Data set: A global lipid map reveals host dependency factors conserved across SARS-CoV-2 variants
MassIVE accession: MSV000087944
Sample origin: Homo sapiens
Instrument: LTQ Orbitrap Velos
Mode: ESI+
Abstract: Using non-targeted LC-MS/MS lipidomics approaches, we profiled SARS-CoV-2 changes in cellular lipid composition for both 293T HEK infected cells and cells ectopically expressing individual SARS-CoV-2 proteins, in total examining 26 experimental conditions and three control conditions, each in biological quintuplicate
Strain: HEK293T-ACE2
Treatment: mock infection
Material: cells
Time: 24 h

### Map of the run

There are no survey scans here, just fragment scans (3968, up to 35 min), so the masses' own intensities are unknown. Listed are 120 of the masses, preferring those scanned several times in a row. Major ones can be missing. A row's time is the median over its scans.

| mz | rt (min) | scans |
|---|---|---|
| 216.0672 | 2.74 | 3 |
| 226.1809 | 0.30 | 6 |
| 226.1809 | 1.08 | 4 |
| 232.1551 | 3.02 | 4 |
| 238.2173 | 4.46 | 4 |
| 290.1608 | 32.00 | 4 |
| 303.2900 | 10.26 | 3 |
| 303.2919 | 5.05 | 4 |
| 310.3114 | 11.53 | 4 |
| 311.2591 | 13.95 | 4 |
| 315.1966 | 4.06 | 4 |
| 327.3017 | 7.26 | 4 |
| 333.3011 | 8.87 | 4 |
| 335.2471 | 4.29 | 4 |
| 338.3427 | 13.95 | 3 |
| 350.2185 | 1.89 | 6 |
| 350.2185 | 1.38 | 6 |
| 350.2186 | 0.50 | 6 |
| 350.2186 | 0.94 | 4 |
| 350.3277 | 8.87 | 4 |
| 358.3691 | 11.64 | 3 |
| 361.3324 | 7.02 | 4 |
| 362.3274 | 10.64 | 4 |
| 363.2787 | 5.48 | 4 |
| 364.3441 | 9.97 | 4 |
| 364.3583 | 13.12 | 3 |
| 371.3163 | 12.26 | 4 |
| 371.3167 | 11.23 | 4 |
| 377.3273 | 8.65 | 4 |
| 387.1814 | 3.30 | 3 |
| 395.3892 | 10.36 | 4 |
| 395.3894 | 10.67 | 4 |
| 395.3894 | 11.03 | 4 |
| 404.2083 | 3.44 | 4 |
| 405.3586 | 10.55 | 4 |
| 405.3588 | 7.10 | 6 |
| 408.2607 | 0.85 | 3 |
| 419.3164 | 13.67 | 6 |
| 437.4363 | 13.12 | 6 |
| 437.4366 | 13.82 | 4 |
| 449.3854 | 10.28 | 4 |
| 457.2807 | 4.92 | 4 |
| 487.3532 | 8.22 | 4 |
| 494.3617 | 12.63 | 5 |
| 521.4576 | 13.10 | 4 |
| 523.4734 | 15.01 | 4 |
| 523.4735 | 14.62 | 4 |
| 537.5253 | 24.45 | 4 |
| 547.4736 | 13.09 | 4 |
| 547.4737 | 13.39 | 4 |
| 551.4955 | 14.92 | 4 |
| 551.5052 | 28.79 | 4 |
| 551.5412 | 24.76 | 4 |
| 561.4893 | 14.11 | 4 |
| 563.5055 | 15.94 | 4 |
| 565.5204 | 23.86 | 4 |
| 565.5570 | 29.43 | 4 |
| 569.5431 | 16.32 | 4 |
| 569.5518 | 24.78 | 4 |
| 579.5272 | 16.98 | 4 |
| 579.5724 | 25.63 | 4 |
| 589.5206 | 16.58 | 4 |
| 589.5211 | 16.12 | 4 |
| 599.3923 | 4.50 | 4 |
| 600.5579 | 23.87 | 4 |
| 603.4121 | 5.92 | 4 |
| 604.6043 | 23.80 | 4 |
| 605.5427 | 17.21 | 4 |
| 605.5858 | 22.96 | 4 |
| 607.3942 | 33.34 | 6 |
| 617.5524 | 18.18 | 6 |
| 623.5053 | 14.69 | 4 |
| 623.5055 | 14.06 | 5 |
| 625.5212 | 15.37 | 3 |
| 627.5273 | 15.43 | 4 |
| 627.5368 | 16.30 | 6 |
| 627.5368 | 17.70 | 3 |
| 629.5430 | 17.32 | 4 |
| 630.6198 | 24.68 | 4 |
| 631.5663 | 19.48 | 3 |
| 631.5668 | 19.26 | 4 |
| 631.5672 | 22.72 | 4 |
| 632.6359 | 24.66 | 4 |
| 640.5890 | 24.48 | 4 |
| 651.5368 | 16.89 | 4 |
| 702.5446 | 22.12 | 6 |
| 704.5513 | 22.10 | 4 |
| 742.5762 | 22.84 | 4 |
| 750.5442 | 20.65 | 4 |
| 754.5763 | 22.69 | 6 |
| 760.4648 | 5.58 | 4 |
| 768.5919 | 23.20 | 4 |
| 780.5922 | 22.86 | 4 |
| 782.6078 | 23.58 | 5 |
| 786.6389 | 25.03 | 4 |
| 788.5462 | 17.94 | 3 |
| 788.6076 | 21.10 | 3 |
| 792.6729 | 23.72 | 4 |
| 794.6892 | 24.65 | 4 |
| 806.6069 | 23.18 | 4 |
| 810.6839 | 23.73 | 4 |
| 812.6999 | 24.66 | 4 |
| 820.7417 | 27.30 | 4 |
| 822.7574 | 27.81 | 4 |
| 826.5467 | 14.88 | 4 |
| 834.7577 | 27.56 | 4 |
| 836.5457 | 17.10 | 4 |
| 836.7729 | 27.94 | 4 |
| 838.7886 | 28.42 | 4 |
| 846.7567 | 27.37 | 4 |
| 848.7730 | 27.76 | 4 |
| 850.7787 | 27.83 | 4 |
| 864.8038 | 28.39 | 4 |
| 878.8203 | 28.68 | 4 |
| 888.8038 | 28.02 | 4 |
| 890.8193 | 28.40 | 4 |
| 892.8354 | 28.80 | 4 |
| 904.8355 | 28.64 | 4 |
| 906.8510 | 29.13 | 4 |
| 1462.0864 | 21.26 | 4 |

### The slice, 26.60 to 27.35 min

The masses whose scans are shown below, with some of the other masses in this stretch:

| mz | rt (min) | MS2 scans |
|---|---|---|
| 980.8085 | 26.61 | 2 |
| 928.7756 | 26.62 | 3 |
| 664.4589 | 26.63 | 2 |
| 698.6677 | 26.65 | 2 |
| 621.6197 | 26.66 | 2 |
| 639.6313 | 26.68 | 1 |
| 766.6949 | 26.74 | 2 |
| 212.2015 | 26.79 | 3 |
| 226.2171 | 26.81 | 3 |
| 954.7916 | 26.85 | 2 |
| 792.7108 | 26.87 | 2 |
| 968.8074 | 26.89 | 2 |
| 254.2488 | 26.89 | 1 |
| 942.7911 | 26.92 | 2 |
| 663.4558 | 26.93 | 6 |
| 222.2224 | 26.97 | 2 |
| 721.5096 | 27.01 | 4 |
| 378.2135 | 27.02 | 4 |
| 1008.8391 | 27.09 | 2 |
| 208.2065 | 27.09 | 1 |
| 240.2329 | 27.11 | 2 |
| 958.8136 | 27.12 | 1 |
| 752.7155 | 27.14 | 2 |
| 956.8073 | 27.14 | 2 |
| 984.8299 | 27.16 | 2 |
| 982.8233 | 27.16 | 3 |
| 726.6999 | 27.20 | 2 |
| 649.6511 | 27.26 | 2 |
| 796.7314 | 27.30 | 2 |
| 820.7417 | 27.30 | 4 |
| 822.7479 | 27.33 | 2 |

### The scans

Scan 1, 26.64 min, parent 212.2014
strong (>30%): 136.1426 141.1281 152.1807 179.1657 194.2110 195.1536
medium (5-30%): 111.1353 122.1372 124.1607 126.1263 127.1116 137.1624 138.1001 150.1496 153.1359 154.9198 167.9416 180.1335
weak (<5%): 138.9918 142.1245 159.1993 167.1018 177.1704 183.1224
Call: Ion formula probably C13H26NO+. Much of the strong signal is not assigned to this ion.

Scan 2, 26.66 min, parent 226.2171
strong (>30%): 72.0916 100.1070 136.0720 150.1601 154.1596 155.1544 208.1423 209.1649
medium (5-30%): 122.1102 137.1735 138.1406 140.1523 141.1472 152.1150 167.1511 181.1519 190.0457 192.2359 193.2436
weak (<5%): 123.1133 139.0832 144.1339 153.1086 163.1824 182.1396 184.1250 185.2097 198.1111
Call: Ion formula probably C14H28NO+. A better scan would help confirm this. Much of the strong signal is not assigned to this ion.

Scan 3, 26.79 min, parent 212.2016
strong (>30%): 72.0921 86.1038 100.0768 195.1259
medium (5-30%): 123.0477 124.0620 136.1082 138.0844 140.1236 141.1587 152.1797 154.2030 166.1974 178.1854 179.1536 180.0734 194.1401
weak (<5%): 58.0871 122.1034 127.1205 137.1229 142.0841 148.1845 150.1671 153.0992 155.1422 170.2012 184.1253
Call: Ion formula probably C13H26NO+. Much of the strong signal is not assigned to this ion.

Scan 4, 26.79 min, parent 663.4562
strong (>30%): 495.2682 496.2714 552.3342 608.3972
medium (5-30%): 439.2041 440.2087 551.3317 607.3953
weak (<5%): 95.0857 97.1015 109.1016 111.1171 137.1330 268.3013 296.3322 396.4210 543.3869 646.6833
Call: Likely Tris(2,4-di-tert-butylphenyl)phosphate, CC(C)(C)c1ccc(OP(=O)(Oc2ccc(C(C)(C)C)cc2C(C)(C)C)Oc2ccc(C(C)(C)C)cc2C(C)(C)C)c(C(C)(C)C)c1 (C42H63O4P, [M+H]+).

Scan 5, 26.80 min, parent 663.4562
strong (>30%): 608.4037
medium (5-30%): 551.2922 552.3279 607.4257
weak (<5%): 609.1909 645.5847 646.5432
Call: Likely Tris(2,4-di-tert-butylphenyl)phosphate, CC(C)(C)c1ccc(OP(=O)(Oc2ccc(C(C)(C)C)cc2C(C)(C)C)Oc2ccc(C(C)(C)C)cc2C(C)(C)C)c(C(C)(C)C)c1 (C42H63O4P, [M+H]+). Estimated probability 0.77. Class: Organic phosphoric acids and derivatives. A better scan would help confirm this.
Chance of each structure for C42H63O4P [M+H]+: Tris(2,4-di-tert-butylphenyl)phosphate, CC(C)(C)c1ccc(OP(=O)(Oc2ccc(C(C)(C)C)cc2C(C)(C)C)Oc2ccc(C(C)(C)C)cc2C(C)(C)C)c(C(C)(C)C)c1: 0.77 | other: 0.23
Peak formulas, by exact mass: 608.4037 C38H57O4P+•

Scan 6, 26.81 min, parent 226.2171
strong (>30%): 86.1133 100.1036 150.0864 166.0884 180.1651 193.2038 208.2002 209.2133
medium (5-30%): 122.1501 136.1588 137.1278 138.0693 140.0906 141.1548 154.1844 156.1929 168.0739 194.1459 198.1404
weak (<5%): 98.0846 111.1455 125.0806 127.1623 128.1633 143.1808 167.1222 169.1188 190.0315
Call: Ion formula probably C14H28NO+. A better scan would help confirm this. Much of the strong signal is not assigned to this ion.

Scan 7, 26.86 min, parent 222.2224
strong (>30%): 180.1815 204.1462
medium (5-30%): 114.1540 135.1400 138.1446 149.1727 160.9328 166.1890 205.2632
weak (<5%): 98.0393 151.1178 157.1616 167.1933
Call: Ion formula probably C15H28N+. A better scan would help confirm this. Much of the strong signal is not assigned to this ion.

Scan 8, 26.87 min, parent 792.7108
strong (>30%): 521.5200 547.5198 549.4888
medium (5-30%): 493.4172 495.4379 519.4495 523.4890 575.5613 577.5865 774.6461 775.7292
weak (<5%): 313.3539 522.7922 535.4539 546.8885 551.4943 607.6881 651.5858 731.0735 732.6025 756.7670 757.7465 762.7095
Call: Ion formula C49H94NO6+; adduct and structure open. Estimated probability 0.92.
Peak formulas, by exact mass: 549.4888 C35H65O4+

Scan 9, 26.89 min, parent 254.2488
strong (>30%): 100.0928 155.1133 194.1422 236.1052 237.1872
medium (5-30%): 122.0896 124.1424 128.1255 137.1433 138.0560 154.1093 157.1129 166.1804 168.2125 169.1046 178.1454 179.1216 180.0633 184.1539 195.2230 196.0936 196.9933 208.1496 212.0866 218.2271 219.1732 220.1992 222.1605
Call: Neutral losses: 2 H2O to 218.2271.

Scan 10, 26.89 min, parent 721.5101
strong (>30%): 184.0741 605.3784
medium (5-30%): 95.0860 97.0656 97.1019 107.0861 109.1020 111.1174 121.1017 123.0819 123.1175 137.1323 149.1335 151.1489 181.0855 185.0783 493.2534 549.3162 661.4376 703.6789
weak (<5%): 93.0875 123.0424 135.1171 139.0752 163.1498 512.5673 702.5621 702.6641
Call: Fragments with one fitting formula: 151.1489 C11H19+, 149.1335 C11H17+, 137.1323 C10H17+, 123.1175 C9H15+, 121.1017 C9H13+, 111.1174 C8H15+, 109.1020 C8H13+, 107.0861 C8H11+, 97.1019 C7H13+, 97.0656 C6H9O+, 95.0860 C7H11+.

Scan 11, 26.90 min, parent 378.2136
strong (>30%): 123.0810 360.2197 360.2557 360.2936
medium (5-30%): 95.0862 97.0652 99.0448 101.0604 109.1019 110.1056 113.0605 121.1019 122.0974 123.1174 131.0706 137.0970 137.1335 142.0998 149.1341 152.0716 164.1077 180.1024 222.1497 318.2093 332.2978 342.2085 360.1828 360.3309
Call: Fragments with one fitting formula: 164.1077 C10H14NO+, 152.0716 C8H10NO2+, 137.1335 C10H17+, 137.0970 C9H13O+, 131.0706 C6H11O3+, 123.1174 C9H15+, 123.0810 C8H11O+, 122.0974 C8H12N+, 121.1019 C9H13+, 113.0605 C6H9O2+, 109.1019 C8H13+, 101.0604 C5H9O2+, 99.0448 C5H7O2+, 97.0652 C6H9O+, 95.0862 C7H11+.

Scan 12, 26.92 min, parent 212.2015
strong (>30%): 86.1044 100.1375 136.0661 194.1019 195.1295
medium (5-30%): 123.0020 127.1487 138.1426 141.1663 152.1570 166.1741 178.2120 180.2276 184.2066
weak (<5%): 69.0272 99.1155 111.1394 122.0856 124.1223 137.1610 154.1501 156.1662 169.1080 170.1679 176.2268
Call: Ion formula probably C13H26NO+. Much of the strong signal is not assigned to this ion.

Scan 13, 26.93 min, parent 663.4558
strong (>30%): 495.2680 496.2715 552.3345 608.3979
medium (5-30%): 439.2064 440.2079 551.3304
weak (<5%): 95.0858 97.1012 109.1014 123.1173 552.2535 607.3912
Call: Likely Tris(2,4-di-tert-butylphenyl)phosphate, CC(C)(C)c1ccc(OP(=O)(Oc2ccc(C(C)(C)C)cc2C(C)(C)C)Oc2ccc(C(C)(C)C)cc2C(C)(C)C)c(C(C)(C)C)c1 (C42H63O4P, [M+H]+).

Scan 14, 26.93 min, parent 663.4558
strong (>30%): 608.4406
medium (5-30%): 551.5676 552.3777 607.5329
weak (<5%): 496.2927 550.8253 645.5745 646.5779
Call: Ion formula C42H64O4P+; adduct and structure open. A better scan would help confirm this.

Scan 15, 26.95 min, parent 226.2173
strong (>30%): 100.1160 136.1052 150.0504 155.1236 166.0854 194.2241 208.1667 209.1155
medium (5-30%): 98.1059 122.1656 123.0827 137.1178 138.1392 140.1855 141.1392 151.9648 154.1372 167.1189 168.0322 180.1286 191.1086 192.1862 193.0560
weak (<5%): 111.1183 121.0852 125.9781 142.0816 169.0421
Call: Ion formula probably C14H28NO+. A better scan would help confirm this. Much of the strong signal is not assigned to this ion.

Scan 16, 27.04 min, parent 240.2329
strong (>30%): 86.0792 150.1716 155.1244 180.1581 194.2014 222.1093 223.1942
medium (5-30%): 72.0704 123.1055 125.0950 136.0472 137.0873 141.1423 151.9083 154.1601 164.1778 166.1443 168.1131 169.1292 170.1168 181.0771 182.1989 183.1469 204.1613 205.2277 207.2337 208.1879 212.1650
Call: Ion formula probably C15H30NO+. Much of the strong signal is not assigned to this ion.

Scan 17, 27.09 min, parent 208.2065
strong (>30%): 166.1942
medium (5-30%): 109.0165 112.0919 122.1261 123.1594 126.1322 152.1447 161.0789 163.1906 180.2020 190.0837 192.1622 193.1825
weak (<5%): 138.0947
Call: Ion formula probably C14H26N+. A better scan would help confirm this. Much of the strong signal is not assigned to this ion.

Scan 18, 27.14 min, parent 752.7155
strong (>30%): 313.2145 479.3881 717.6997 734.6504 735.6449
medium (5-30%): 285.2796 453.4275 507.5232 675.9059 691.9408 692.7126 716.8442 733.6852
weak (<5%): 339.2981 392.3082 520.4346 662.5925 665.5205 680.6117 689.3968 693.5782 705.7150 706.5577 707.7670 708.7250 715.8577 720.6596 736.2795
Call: Ion formula probably C47H94NO5+.

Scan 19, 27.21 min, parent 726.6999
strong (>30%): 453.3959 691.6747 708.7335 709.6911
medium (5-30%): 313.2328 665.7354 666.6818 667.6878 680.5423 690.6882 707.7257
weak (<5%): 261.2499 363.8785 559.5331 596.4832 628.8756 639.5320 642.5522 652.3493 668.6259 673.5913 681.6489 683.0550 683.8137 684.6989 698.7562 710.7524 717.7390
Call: Ion formula C45H92NO5+; adduct and structure open. A better scan would help confirm this.

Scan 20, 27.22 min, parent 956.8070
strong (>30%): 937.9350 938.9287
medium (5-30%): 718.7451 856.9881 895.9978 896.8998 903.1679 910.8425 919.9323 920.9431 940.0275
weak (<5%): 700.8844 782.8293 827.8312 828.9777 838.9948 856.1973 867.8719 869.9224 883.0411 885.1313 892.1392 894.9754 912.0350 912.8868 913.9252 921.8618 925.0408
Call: Ion formula probably C63H106NO5+. This ion alone may not settle the call. Much of the strong signal is not assigned to this ion.

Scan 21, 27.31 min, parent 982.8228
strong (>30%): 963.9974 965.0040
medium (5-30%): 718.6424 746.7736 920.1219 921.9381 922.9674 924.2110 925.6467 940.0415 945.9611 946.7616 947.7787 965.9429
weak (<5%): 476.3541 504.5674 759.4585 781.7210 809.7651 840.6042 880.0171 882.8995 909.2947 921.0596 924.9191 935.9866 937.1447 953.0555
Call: Ion formula probably C58H113NO8P+. This ion alone may not settle the call.

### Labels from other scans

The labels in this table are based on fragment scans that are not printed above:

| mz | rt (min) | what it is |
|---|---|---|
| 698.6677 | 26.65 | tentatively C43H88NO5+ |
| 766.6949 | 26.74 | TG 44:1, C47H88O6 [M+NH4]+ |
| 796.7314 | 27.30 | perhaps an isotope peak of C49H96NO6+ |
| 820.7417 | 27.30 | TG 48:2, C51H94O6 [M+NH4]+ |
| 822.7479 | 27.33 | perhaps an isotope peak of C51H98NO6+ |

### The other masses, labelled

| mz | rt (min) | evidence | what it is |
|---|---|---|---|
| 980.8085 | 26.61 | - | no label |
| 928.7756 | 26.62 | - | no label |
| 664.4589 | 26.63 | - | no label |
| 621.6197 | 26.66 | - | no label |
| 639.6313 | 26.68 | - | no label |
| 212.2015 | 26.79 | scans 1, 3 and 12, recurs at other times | tentatively C13H26NO+ (the spectrum may be mixed) (perhaps background, or a peak's tail) |
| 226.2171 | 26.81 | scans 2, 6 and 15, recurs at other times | tentatively C14H28NO+ (the spectrum may be mixed) (perhaps background, or a peak's tail) |
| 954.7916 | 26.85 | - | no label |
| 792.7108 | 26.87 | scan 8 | C49H94NO6+ |
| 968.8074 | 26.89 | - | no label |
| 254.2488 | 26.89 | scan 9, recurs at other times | no label (perhaps background, or a peak's tail) |
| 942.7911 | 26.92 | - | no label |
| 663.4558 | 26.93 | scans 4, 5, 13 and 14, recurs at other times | likely Tris(2,4-di-tert-butylphenyl)phosphate, C42H63O4P [M+H]+, usually a lab contaminant (perhaps background, or a peak's tail) |
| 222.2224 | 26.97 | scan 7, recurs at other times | tentatively C15H28N+ (the spectrum may be mixed) (perhaps background, or a peak's tail) |
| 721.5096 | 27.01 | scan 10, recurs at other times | no label (perhaps background, or a peak's tail) |
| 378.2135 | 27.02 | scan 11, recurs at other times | no label (perhaps background, or a peak's tail) |
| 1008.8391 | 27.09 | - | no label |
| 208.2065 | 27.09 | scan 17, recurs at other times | tentatively C14H26N+ (the spectrum may be mixed) (perhaps background, or a peak's tail) |
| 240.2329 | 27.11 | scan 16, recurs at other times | tentatively C15H30NO+ (the spectrum may be mixed) (perhaps background, or a peak's tail) |
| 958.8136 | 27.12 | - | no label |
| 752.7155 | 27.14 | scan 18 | tentatively C47H94NO5+ |
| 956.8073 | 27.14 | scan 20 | tentatively C63H106NO5+ (the spectrum may be mixed) |
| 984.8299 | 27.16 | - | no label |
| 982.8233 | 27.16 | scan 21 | tentatively C58H113NO8P+ |
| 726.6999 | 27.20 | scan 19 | probably C45H92NO5+ |
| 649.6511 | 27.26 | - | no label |